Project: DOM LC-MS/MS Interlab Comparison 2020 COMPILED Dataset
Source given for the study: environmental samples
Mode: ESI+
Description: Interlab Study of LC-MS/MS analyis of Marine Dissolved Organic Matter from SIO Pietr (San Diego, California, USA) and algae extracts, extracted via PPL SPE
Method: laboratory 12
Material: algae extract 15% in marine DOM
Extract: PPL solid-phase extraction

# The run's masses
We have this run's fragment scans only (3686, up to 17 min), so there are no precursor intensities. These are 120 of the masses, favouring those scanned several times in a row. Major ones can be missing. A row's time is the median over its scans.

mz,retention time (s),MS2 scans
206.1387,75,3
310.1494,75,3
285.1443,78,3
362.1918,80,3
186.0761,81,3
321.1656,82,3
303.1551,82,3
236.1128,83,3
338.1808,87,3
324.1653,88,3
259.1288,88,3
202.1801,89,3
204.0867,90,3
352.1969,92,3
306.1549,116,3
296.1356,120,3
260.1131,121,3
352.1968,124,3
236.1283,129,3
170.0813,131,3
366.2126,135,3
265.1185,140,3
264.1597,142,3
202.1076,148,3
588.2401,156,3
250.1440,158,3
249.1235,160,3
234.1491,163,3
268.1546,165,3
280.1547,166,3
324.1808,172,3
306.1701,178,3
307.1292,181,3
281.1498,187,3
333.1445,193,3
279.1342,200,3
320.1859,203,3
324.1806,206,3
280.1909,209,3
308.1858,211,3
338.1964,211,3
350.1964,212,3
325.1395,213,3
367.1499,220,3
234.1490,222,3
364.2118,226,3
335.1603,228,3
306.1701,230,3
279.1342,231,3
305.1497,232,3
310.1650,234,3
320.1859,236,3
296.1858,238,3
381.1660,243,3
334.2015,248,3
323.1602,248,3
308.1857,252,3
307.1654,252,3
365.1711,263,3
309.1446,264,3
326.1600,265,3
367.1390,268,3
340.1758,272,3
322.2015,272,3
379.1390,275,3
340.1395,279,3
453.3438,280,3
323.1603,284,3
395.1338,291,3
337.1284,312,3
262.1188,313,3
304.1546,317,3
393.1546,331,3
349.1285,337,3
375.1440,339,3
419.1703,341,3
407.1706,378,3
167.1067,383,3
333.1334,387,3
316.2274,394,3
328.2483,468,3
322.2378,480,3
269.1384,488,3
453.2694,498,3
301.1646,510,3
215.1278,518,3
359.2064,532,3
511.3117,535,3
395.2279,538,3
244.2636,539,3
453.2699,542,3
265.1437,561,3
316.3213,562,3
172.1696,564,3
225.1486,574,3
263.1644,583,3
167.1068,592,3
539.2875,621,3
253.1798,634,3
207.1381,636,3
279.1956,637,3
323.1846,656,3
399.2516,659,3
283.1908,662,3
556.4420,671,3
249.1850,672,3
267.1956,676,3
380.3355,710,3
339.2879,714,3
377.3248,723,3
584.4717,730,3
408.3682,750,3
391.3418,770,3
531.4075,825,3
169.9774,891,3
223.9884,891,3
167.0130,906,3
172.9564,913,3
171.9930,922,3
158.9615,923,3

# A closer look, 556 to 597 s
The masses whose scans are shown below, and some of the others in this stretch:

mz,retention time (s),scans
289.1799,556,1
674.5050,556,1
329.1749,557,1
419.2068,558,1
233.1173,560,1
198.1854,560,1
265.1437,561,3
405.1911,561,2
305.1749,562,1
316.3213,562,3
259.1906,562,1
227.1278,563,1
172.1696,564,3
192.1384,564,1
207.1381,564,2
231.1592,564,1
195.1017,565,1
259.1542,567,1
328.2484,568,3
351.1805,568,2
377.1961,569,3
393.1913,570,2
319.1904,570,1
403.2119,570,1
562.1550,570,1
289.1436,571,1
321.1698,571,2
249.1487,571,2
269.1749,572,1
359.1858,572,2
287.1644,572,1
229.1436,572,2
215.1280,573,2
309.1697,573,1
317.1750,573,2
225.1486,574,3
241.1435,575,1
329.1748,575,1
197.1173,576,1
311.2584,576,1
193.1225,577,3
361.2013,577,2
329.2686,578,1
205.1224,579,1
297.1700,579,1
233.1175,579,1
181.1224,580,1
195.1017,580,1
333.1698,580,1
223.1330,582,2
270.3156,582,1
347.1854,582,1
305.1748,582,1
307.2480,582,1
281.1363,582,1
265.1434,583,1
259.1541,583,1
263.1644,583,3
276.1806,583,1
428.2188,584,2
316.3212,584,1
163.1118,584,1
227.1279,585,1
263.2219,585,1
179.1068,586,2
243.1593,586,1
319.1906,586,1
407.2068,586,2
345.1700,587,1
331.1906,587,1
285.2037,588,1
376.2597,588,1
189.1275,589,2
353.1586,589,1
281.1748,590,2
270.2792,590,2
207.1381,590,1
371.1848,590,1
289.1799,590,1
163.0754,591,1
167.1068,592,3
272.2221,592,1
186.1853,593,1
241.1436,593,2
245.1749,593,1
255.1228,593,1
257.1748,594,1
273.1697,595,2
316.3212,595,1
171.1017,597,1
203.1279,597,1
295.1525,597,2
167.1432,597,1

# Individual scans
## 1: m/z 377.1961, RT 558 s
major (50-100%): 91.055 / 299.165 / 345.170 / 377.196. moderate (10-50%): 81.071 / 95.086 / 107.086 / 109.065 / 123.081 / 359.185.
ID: The ion is C21H29O6+. Class: Prenol lipids.
Peaks: 81.071 = C6H9+; 91.055 = C7H7+; 95.086 = C7H11+; 107.086 = C8H11+; 109.065 = C7H9O+; 299.165 = C19H23O3+ (C2H6O3 lost); 345.170 = C20H25O5+ (CH4O lost); 359.185 = C21H27O5+ (H2O lost); 377.196 = precursor

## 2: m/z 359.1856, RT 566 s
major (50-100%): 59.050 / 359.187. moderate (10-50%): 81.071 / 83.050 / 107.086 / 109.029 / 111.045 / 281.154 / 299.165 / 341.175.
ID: C21H27O5+; most likely C21H26O5 as [M+H]+. No structure assigned.
Peaks: 59.050 = C3H7O+; 81.071 = C6H9+; 83.050 = C5H7O+; 107.086 = C8H11+; 109.029 = C6H5O2+; 111.045 = C6H7O2+; 281.154 = C19H21O2+ (C2H6O3 lost); 299.165 = C19H23O3+ (C2H4O2 lost); 341.175 = C21H25O4+ (H2O lost); 359.187 = precursor

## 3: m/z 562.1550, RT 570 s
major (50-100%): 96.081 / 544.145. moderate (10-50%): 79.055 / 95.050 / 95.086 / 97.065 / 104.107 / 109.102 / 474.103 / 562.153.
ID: Candidate ion formulas, none certain: C26H28NO13+, score 0.85. Assuming C26H28NO13+: assigned ions: 544.145 C26H26NO12+, 474.103 C22H20NO11+, 109.102 C8H13+, 104.107 C5H14NO+, 97.065 C6H9O+, 96.081 C6H10N+, 95.086 C7H11+, 95.050 C6H7O+, 79.055 C6H7+. Mass differences fit H2O to 544.145.

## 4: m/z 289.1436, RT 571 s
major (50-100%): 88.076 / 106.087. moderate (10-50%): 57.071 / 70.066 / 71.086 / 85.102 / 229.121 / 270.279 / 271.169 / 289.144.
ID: By mass alone: 106.087 C4H12NO2+, 88.076 C4H10NO+, 85.102 C6H13+, 71.086 C5H11+, 70.066 C4H8N+.

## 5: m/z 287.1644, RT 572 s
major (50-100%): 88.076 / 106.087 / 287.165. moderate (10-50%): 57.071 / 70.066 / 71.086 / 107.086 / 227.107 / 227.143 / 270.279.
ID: Mass differences fit C2H4O2 to 227.143. By mass alone: 107.086 C8H11+, 106.087 C4H12NO2+, 88.076 C4H10NO+, 71.086 C5H11+, 70.066 C4H8N+.

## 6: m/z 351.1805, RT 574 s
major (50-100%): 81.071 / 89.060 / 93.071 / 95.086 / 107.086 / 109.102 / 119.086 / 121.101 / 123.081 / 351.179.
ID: The ion is C19H27O6+.
Peaks: 81.071 = C6H9+; 89.060 = C4H9O2+; 93.071 = C7H9+; 95.086 = C7H11+; 107.086 = C8H11+; 109.102 = C8H13+; 119.086 = C9H11+; 351.179 = precursor

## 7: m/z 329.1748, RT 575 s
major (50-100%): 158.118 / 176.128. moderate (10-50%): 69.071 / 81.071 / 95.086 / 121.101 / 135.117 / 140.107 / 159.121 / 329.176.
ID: Ion formula probably C20H25O4+. Much of the strong signal is not assigned to this ion.

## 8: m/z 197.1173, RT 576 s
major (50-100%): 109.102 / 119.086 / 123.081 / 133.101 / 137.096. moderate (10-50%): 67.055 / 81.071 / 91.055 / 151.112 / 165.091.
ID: The ion is C11H17O3+.
Peaks: 67.055 = C5H7+; 81.071 = C6H9+; 91.055 = C7H7+; 109.102 = C8H13+ (C3H4O3 lost); 119.086 = C9H11+ (C2H6O3 lost); 137.096 = C9H13O+ (C2H4O2 lost); 151.112 = C10H15O+ (CH2O2 lost); 165.091 = C10H13O2+ (CH4O lost)

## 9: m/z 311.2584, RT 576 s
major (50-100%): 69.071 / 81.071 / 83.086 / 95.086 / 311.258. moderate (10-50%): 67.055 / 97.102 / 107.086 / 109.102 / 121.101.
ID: The ion is C19H35O3+. Class: Glycerolipids.
Peaks: 67.055 = C5H7+; 69.071 = C5H9+; 81.071 = C6H9+; 83.086 = C6H11+; 95.086 = C7H11+; 97.102 = C7H13+; 107.086 = C8H11+; 109.102 = C8H13+; 311.258 = precursor

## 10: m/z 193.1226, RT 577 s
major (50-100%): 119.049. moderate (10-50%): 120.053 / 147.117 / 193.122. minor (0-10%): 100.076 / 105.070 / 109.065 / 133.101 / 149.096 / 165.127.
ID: The ion is C12H17O2+.
Peaks: 105.070 = C8H9+ (C4H8O2 lost); 109.065 = C7H9O+ (C5H8O lost); 119.049 = C8H7O+ (C4H10O lost); 147.117 = C11H15+ (CH2O2 lost); 149.096 = C10H13O+ (C2H4O lost); 165.127 = C11H17O+ (CO lost); 193.122 = precursor

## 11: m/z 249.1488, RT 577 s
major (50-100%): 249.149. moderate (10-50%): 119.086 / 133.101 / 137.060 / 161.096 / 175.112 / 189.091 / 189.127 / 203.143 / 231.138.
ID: The ion is C15H21O3+.
Peaks: 119.086 = C9H11+; 137.060 = C8H9O2+; 161.096 = C11H13O+ (C4H8O2 lost); 175.112 = C12H15O+ (C3H6O2 lost); 189.091 = C12H13O2+ (C3H8O lost); 189.127 = C13H17O+ (C2H4O2 lost); 203.143 = C14H19O+ (CH2O2 lost); 231.138 = C15H19O2+ (H2O lost); 249.149 = precursor

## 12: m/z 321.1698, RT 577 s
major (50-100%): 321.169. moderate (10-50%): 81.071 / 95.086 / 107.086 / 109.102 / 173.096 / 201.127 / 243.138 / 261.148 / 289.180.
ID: The ion is C18H25O5+.
Peaks: 81.071 = C6H9+; 95.086 = C7H11+; 107.086 = C8H11+; 109.102 = C8H13+; 173.096 = C12H13O+; 201.127 = C14H17O+; 243.138 = C16H19O2+ (C2H6O3 lost); 321.169 = precursor

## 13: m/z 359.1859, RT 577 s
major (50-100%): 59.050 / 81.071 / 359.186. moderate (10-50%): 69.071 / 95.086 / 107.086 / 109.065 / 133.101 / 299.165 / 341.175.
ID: The ion is C21H27O5+.
Peaks: 59.050 = C3H7O+; 69.071 = C5H9+; 81.071 = C6H9+; 95.086 = C7H11+; 107.086 = C8H11+; 109.065 = C7H9O+; 299.165 = C19H23O3+ (C2H4O2 lost); 341.175 = C21H25O4+ (H2O lost); 359.186 = precursor

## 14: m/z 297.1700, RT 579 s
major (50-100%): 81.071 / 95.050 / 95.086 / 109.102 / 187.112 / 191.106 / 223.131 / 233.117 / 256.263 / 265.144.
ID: C16H25O5+; most likely C16H24O5 as [M+H]+. No structure assigned.
Peaks: 81.071 = C6H9+; 95.050 = C6H7O+; 95.086 = C7H11+; 109.102 = C8H13+; 187.112 = C13H15O+; 191.106 = C12H15O2+; 265.144 = C15H21O4+ (CH4O lost)

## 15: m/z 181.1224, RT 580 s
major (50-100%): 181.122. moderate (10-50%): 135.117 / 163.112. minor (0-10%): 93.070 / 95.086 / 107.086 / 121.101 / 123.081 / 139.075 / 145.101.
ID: [M+H]+ of Dihydroactinidiolide (C11H16O2); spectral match. CC1(C)CCCC2(C)OC(=O)C=C12. Class: Organoheterocyclic compounds > Benzofurans.
Peaks: 93.070 = C7H9+ (C4H8O2 lost); 95.086 = C7H11+ (C4H6O2 lost); 107.086 = C8H11+ (C3H6O2 lost); 135.117 = C10H15+ (CH2O2 lost); 139.075 = C8H11O2+ (C3H6 lost); 145.101 = C11H13+ (2 H2O lost); 163.112 = C11H15O+ (H2O lost); 181.122 = precursor

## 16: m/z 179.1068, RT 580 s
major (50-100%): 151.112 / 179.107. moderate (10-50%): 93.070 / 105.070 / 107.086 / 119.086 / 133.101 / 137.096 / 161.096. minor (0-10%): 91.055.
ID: The ion is C11H15O2+. May be an in-source fragment.
Peaks: 91.055 = C7H7+ (C4H8O2 lost); 93.070 = C7H9+ (C4H6O2 lost); 105.070 = C8H9+ (C3H6O2 lost); 107.086 = C8H11+ (C3H4O2 lost); 119.086 = C9H11+ (C2H4O2 lost); 137.096 = C9H13O+ (C2H2O lost); 151.112 = C10H15O+ (CO lost); 161.096 = C11H13O+ (H2O lost); 179.107 = precursor

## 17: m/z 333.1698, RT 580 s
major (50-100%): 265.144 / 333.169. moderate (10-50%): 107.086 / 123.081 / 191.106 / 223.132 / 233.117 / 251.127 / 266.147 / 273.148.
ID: The ion is C19H25O5+.
Peaks: 107.086 = C8H11+; 191.106 = C12H15O2+; 265.144 = C15H21O4+ (C4H4O lost); 273.148 = C17H21O3+ (C2H4O2 lost); 333.169 = precursor

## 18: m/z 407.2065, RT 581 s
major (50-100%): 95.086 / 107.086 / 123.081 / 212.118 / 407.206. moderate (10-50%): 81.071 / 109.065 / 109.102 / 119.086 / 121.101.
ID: C22H31O7+; most likely C22H30O7 as [M+H]+. No structure assigned.
Peaks: 81.071 = C6H9+; 95.086 = C7H11+; 107.086 = C8H11+; 109.065 = C7H9O+; 109.102 = C8H13+; 119.086 = C9H11+; 407.206 = precursor

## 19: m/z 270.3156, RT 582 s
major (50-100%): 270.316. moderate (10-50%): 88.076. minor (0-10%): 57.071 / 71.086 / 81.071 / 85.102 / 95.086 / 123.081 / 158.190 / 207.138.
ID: Ion formula probably C18H40N+.

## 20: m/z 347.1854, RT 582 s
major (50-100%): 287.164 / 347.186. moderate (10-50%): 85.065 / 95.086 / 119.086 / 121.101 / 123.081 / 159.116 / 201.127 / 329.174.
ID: The ion is C20H27O5+.
Peaks: 85.065 = C5H9O+; 95.086 = C7H11+; 119.086 = C9H11+; 159.116 = C12H15+; 201.127 = C14H17O+; 287.164 = C18H23O3+ (C2H4O2 lost); 347.186 = precursor

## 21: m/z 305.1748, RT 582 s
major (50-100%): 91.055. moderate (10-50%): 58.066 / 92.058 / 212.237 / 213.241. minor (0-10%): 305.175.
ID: Ion formula probably C18H25O4+.

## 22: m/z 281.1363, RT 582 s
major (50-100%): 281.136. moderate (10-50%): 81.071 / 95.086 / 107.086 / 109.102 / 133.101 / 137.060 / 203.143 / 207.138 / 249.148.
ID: The ion is C13H22NaO5+. Another ion of the same compound would help confirm this.
Peaks: 81.071 = C6H9+; 95.086 = C7H11+; 107.086 = C8H11+; 109.102 = C8H13+; 137.060 = C8H9O2+; 281.136 = precursor

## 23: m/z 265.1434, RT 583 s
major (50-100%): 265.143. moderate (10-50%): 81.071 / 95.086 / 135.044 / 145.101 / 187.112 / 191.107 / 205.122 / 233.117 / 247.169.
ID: The ion is C15H21O4+.
Peaks: 81.071 = C6H9+; 95.086 = C7H11+; 135.044 = C8H7O2+; 145.101 = C11H13+; 187.112 = C13H15O+ (C2H6O3 lost); 191.107 = C12H15O2+ (C3H6O2 lost); 205.122 = C13H17O2+ (C2H4O2 lost); 265.143 = precursor

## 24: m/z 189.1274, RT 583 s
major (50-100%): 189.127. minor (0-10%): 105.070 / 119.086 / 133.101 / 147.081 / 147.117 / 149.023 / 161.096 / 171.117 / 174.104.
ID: The ion is C13H17O+.
Peaks: 105.070 = C8H9+ (C5H8O lost); 119.086 = C9H11+ (C4H6O lost); 147.081 = C10H11O+ (C3H6 lost); 147.117 = C11H15+ (C2H2O lost); 161.096 = C11H13O+ (C2H4 lost); 171.117 = C13H15+ (H2O lost); 174.104 = C12H14O+•; 189.127 = precursor

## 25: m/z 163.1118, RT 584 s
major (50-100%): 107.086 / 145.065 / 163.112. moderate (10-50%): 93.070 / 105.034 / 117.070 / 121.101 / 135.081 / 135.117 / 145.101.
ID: The ion is C11H15O+.
Peaks: 93.070 = C7H9+ (C4H6O lost); 105.034 = C7H5O+ (C4H10 lost); 107.086 = C8H11+ (C3H4O lost); 117.070 = C9H9+ (C2H6O lost); 135.081 = C9H11O+ (C2H4 lost); 135.117 = C10H15+ (CO lost); 145.101 = C11H13+ (H2O lost); 163.112 = precursor

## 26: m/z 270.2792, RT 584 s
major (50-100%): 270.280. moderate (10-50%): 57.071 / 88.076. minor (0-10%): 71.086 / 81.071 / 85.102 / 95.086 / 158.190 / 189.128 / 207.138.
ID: C17H36NO+; most likely C17H35NO as [M+H]+. No structure assigned.
Peaks: 57.071 = C4H9+; 71.086 = C5H11+; 81.071 = C6H9+; 85.102 = C6H13+; 88.076 = C4H10NO+; 95.086 = C7H11+; 158.190 = C10H24N+; 270.280 = precursor

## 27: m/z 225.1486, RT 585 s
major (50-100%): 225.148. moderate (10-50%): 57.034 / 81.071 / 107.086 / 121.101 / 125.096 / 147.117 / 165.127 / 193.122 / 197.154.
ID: The ion is C13H21O3+.
Ranked candidates for C13H20O3 [M+H]+: Methyl jasmonate, CCC=CCC1C(=O)CCC1CC(=O)OC (0.19); something else (0.81)
Peaks: 57.034 = C3H5O+; 81.071 = C6H9+; 107.086 = C8H11+; 125.096 = C8H13O+; 147.117 = C11H15+ (C2H6O3 lost); 165.127 = C11H17O+ (C2H4O2 lost); 193.122 = C12H17O2+ (CH4O lost); 197.154 = C12H21O2+ (CO lost); 225.148 = precursor

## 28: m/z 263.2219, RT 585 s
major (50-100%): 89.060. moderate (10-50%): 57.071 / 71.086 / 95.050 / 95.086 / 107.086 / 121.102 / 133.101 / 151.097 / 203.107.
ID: [M+H]+ of C14H30O4; a weak lead is 2-[2-(2-octoxyethoxy)ethoxy]ethanol, CCCCCCCCOCCOCCOCCO or something close to it. Class: Organooxygen compounds.
Ranked candidates for C14H30O4 [M+H]+: 2-[2-(2-octoxyethoxy)ethoxy]ethanol, CCCCCCCCOCCOCCOCCO (0.37); something else (0.63)
Peaks: 57.071 = C4H9+; 71.086 = C5H11+; 95.050 = C6H7O+; 95.086 = C7H11+; 107.086 = C8H11+; 151.097 = C6H15O4+

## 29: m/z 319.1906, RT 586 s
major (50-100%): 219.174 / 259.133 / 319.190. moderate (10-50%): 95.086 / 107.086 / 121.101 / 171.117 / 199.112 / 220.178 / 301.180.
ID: The ion is C19H27O4+.
Peaks: 95.086 = C7H11+; 107.086 = C8H11+; 171.117 = C13H15+; 199.112 = C14H15O+; 219.174 = C15H23O+; 259.133 = C16H19O3+ (C3H8O lost); 319.190 = precursor

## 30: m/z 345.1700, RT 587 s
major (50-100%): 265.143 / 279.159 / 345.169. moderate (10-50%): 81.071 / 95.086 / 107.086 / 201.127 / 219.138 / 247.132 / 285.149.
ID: The ion is C20H25O5+.
Peaks: 81.071 = C6H9+; 95.086 = C7H11+; 107.086 = C8H11+; 201.127 = C14H17O+; 219.138 = C14H19O2+; 279.159 = C16H23O4+ (C4H2O lost); 285.149 = C18H21O3+ (C2H4O2 lost); 345.169 = precursor

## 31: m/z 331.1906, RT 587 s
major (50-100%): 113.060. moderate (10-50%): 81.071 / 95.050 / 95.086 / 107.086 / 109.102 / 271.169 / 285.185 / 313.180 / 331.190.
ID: The ion is C20H27O4+.
Peaks: 81.071 = C6H9+; 95.050 = C6H7O+; 95.086 = C7H11+; 107.086 = C8H11+; 109.102 = C8H13+; 113.060 = C6H9O2+; 285.185 = C19H25O2+ (CH2O2 lost); 313.180 = C20H25O3+ (H2O lost); 331.190 = precursor

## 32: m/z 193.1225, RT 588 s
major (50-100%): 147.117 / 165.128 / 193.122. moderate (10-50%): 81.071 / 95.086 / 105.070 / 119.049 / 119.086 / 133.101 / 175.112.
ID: The ion is C12H17O2+.
Peaks: 81.071 = C6H9+; 95.086 = C7H11+ (C5H6O2 lost); 105.070 = C8H9+ (C4H8O2 lost); 119.049 = C8H7O+ (C4H10O lost); 119.086 = C9H11+ (C3H6O2 lost); 147.117 = C11H15+ (CH2O2 lost); 165.128 = C11H17O+ (CO lost); 175.112 = C12H15O+ (H2O lost); 193.122 = precursor

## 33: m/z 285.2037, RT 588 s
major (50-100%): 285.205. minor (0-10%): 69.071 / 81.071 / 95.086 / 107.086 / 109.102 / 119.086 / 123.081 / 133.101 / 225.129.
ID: Comes out with scan 28, and together they fit one molecule, C14H30O4, as [M+H]+ there and [M+Na]+ here. That would make the ion C14H30NaO4+.
Peaks: 69.071 = C5H9+; 81.071 = C6H9+; 95.086 = C7H11+; 107.086 = C8H11+; 109.102 = C8H13+; 119.086 = C9H11+; 285.205 = precursor

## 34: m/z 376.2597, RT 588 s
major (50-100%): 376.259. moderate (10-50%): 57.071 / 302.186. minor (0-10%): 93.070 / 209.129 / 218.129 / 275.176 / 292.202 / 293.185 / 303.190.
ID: [M+H]+ of C21H33N3O3; best candidate, uncertain: CC(C)(C)C(=O)Nc1cc(NC(=O)C(C)(C)C)cc(NC(=O)C(C)(C)C)c1.
Ranked candidates for C21H33N3O3 [M+H]+: CC(C)(C)C(=O)Nc1cc(NC(=O)C(C)(C)C)cc(NC(=O)C(C)(C)C)c1 (0.51); 16-[(aminocarbonyl)hydrazono]stachan-18-oic acid, CC12CCC3C(CCC4C(C)(C(=O)O)CCCC34C)(CC1=NNC(N)=O)C2 (0.04); something else (0.45)
Peaks: 57.071 = C4H9+; 93.070 = C7H9+; 209.129 = C11H17N2O2+; 218.129 = C12H16N3O+; 275.176 = C16H23N2O2+; 292.202 = C16H26N3O2+ (C5H8O lost); 302.186 = C17H24N3O2+ (C4H10O lost); 376.259 = precursor

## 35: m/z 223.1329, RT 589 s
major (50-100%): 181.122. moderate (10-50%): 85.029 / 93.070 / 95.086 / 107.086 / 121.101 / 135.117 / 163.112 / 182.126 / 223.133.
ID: The ion is C13H19O3+.
Peaks: 85.029 = C4H5O2+; 93.070 = C7H9+; 95.086 = C7H11+; 107.086 = C8H11+; 135.117 = C10H15+ (C3H4O3 lost); 163.112 = C11H15O+ (C2H4O2 lost); 181.122 = C11H17O2+ (C2H2O lost); 223.133 = precursor

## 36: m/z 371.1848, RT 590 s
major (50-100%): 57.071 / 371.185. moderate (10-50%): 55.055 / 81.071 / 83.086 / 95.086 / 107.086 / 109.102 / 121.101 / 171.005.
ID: Ion formula probably C20H28NaO5+.
Peaks: 55.055 = C4H7+; 57.071 = C4H9+; 81.071 = C6H9+; 83.086 = C6H11+; 95.086 = C7H11+; 107.086 = C8H11+; 109.102 = C8H13+; 371.185 = precursor

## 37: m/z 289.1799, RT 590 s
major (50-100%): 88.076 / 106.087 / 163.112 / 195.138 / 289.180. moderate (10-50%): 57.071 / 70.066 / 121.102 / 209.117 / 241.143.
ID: By mass alone: 88.076 C4H10NO+.

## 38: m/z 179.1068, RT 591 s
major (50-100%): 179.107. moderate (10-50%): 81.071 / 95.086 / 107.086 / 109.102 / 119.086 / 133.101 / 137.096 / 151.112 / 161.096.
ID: The ion is C11H15O2+. Class: Organooxygen compounds.
Peaks: 81.071 = C6H9+ (C5H6O2 lost); 95.086 = C7H11+ (C4H4O2 lost); 107.086 = C8H11+ (C3H4O2 lost); 109.102 = C8H13+ (C3H2O2 lost); 119.086 = C9H11+ (C2H4O2 lost); 137.096 = C9H13O+ (C2H2O lost); 151.112 = C10H15O+ (CO lost); 161.096 = C11H13O+ (H2O lost); 179.107 = precursor

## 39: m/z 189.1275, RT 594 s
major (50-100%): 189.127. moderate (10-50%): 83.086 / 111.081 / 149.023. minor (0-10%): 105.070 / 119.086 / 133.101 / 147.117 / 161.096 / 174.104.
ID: The ion is C13H17O+.
Peaks: 83.086 = C6H11+; 105.070 = C8H9+ (C5H8O lost); 111.081 = C7H11O+ (C6H6 lost); 119.086 = C9H11+ (C4H6O lost); 147.117 = C11H15+ (C2H2O lost); 161.096 = C11H13O+ (C2H4 lost); 174.104 = C12H14O+•; 189.127 = precursor

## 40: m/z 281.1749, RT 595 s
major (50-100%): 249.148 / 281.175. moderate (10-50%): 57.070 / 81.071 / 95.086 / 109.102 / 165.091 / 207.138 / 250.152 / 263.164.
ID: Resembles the [M+H]+ spectrum of Methyl jasmonate (CCC=CCC1C(=O)CCC1CC(=O)OC, m/z 225.1485); the precursor differs by +C3H4O. Ion C16H25O4+, neutral C16H24O4. The formula is firmer than the structure.
Peaks: 57.070 = C4H9+; 81.071 = C6H9+; 95.086 = C7H11+; 109.102 = C8H13+; 165.091 = C10H13O2+; 207.138 = C13H19O2+ (C3H6O2 lost); 249.148 = C15H21O3+ (CH4O lost); 263.164 = C16H23O3+ (H2O lost); 281.175 = precursor

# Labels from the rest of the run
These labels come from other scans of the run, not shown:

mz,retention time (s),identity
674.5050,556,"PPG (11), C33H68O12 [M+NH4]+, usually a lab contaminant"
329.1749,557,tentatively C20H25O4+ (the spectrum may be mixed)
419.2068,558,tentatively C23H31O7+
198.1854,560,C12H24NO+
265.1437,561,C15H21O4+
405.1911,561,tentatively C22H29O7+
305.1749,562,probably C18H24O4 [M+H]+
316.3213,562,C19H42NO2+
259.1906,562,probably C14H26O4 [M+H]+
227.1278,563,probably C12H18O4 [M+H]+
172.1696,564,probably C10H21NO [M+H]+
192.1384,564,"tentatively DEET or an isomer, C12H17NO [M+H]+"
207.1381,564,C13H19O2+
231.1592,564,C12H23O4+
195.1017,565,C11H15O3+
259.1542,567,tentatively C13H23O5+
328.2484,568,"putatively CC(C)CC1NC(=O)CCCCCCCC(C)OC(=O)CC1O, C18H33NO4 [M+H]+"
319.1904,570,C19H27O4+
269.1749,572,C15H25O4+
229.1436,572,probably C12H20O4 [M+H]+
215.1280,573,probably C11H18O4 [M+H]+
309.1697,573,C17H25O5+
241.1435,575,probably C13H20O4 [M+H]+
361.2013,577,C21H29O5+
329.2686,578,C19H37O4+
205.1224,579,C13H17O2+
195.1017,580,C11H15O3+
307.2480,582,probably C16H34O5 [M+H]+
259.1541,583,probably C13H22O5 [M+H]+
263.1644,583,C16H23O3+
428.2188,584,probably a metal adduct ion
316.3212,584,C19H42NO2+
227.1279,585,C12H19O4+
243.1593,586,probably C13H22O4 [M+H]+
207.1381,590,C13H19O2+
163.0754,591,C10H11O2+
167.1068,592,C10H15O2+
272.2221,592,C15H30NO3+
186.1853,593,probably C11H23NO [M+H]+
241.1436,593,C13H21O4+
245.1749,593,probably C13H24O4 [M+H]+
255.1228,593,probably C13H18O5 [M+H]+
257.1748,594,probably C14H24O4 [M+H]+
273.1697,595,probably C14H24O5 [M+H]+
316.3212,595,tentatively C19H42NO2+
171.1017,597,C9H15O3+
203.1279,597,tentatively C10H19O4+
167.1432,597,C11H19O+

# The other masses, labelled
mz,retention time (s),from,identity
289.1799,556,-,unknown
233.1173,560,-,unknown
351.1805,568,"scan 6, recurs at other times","C19H27O6+ (perhaps background, or a peak's tail)"
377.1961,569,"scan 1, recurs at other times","C21H29O6+ (perhaps background, or a peak's tail)"
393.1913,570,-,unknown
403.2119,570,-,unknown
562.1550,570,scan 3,unknown
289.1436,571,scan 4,unknown
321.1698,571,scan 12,C18H25O5+
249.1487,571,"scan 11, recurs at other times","C15H21O3+ (perhaps background, or a peak's tail)"
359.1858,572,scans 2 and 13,probably C21H26O5 [M+H]+
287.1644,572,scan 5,unknown
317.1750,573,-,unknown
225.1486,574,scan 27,C13H21O3+
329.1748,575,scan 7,tentatively C20H25O4+ (the spectrum may be mixed)
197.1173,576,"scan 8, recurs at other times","C11H17O3+ (perhaps background, or a peak's tail)"
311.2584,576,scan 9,C19H35O3+
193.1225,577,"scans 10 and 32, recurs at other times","C12H17O2+ (perhaps background, or a peak's tail)"
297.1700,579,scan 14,probably C16H24O5 [M+H]+
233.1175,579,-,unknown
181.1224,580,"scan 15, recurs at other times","putatively Dihydroactinidiolide, C11H16O2 [M+H]+ (perhaps background, or a peak's tail)"
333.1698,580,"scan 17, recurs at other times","C19H25O5+ (perhaps background, or a peak's tail)"
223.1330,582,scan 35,C13H19O3+
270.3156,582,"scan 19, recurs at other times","tentatively C18H40N+ (perhaps background, or a peak's tail)"
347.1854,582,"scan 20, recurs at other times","C20H27O5+ (perhaps background, or a peak's tail)"
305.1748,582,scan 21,tentatively C18H25O4+
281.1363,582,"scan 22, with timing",probably [M+Na]+ of the molecule that gives 259.1541 (C13H22O5)
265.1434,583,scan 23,C15H21O4+
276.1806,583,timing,probably [M+NH4]+ of the molecule that gives 259.1541 (C13H22O5)
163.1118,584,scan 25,C11H15O+
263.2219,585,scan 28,"tentatively 2-[2-(2-octoxyethoxy)ethoxy]ethanol or an isomer, C14H30O4 [M+H]+, usually a lab contaminant"
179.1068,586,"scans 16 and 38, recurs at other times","C11H15O2+ (perhaps background, or a peak's tail)"
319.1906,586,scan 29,C19H27O4+
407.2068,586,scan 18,probably C22H30O7 [M+H]+
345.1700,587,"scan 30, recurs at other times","C20H25O5+ (perhaps background, or a peak's tail)"
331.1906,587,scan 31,C20H27O4+
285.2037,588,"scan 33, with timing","probably [M+Na]+ of the molecule that gives 263.2219 (tentatively 2-[2-(2-octoxyethoxy)ethoxy]ethanol or an isomer), usually a lab contaminant"
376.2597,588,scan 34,"tentatively CC(C)(C)C(=O)Nc1cc(NC(=O)C(C)(C)C)cc(NC(=O)C(C)(C)C)c1, C21H33N3O3 [M+H]+, usually a lab contaminant"
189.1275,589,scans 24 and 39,C13H17O+
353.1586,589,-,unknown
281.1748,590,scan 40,probably C16H24O4 [M+H]+
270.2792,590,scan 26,probably C17H35NO [M+H]+
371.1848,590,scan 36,tentatively C20H28NaO5+
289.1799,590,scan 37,unknown
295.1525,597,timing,probably [M+Na]+ of the molecule that gives 273.1697 (C14H24O5)

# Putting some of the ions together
- At 583 s, 3 masses probably come from one molecule, C13H22O5: 259.1541 [M+H]+, 281.1363 [M+Na]+ and 276.1806 [M+NH4]+.
- At 585 s, 2 masses probably come from one molecule, tentatively 2-[2-(2-octoxyethoxy)ethoxy]ethanol or an isomer (C14H30O4), usually a lab contaminant: 263.2219 [M+H]+ and 285.2037 [M+Na]+.
- At 595 s, 2 masses probably come from one molecule, C14H24O5: 273.1697 [M+H]+ and 295.1525 [M+Na]+.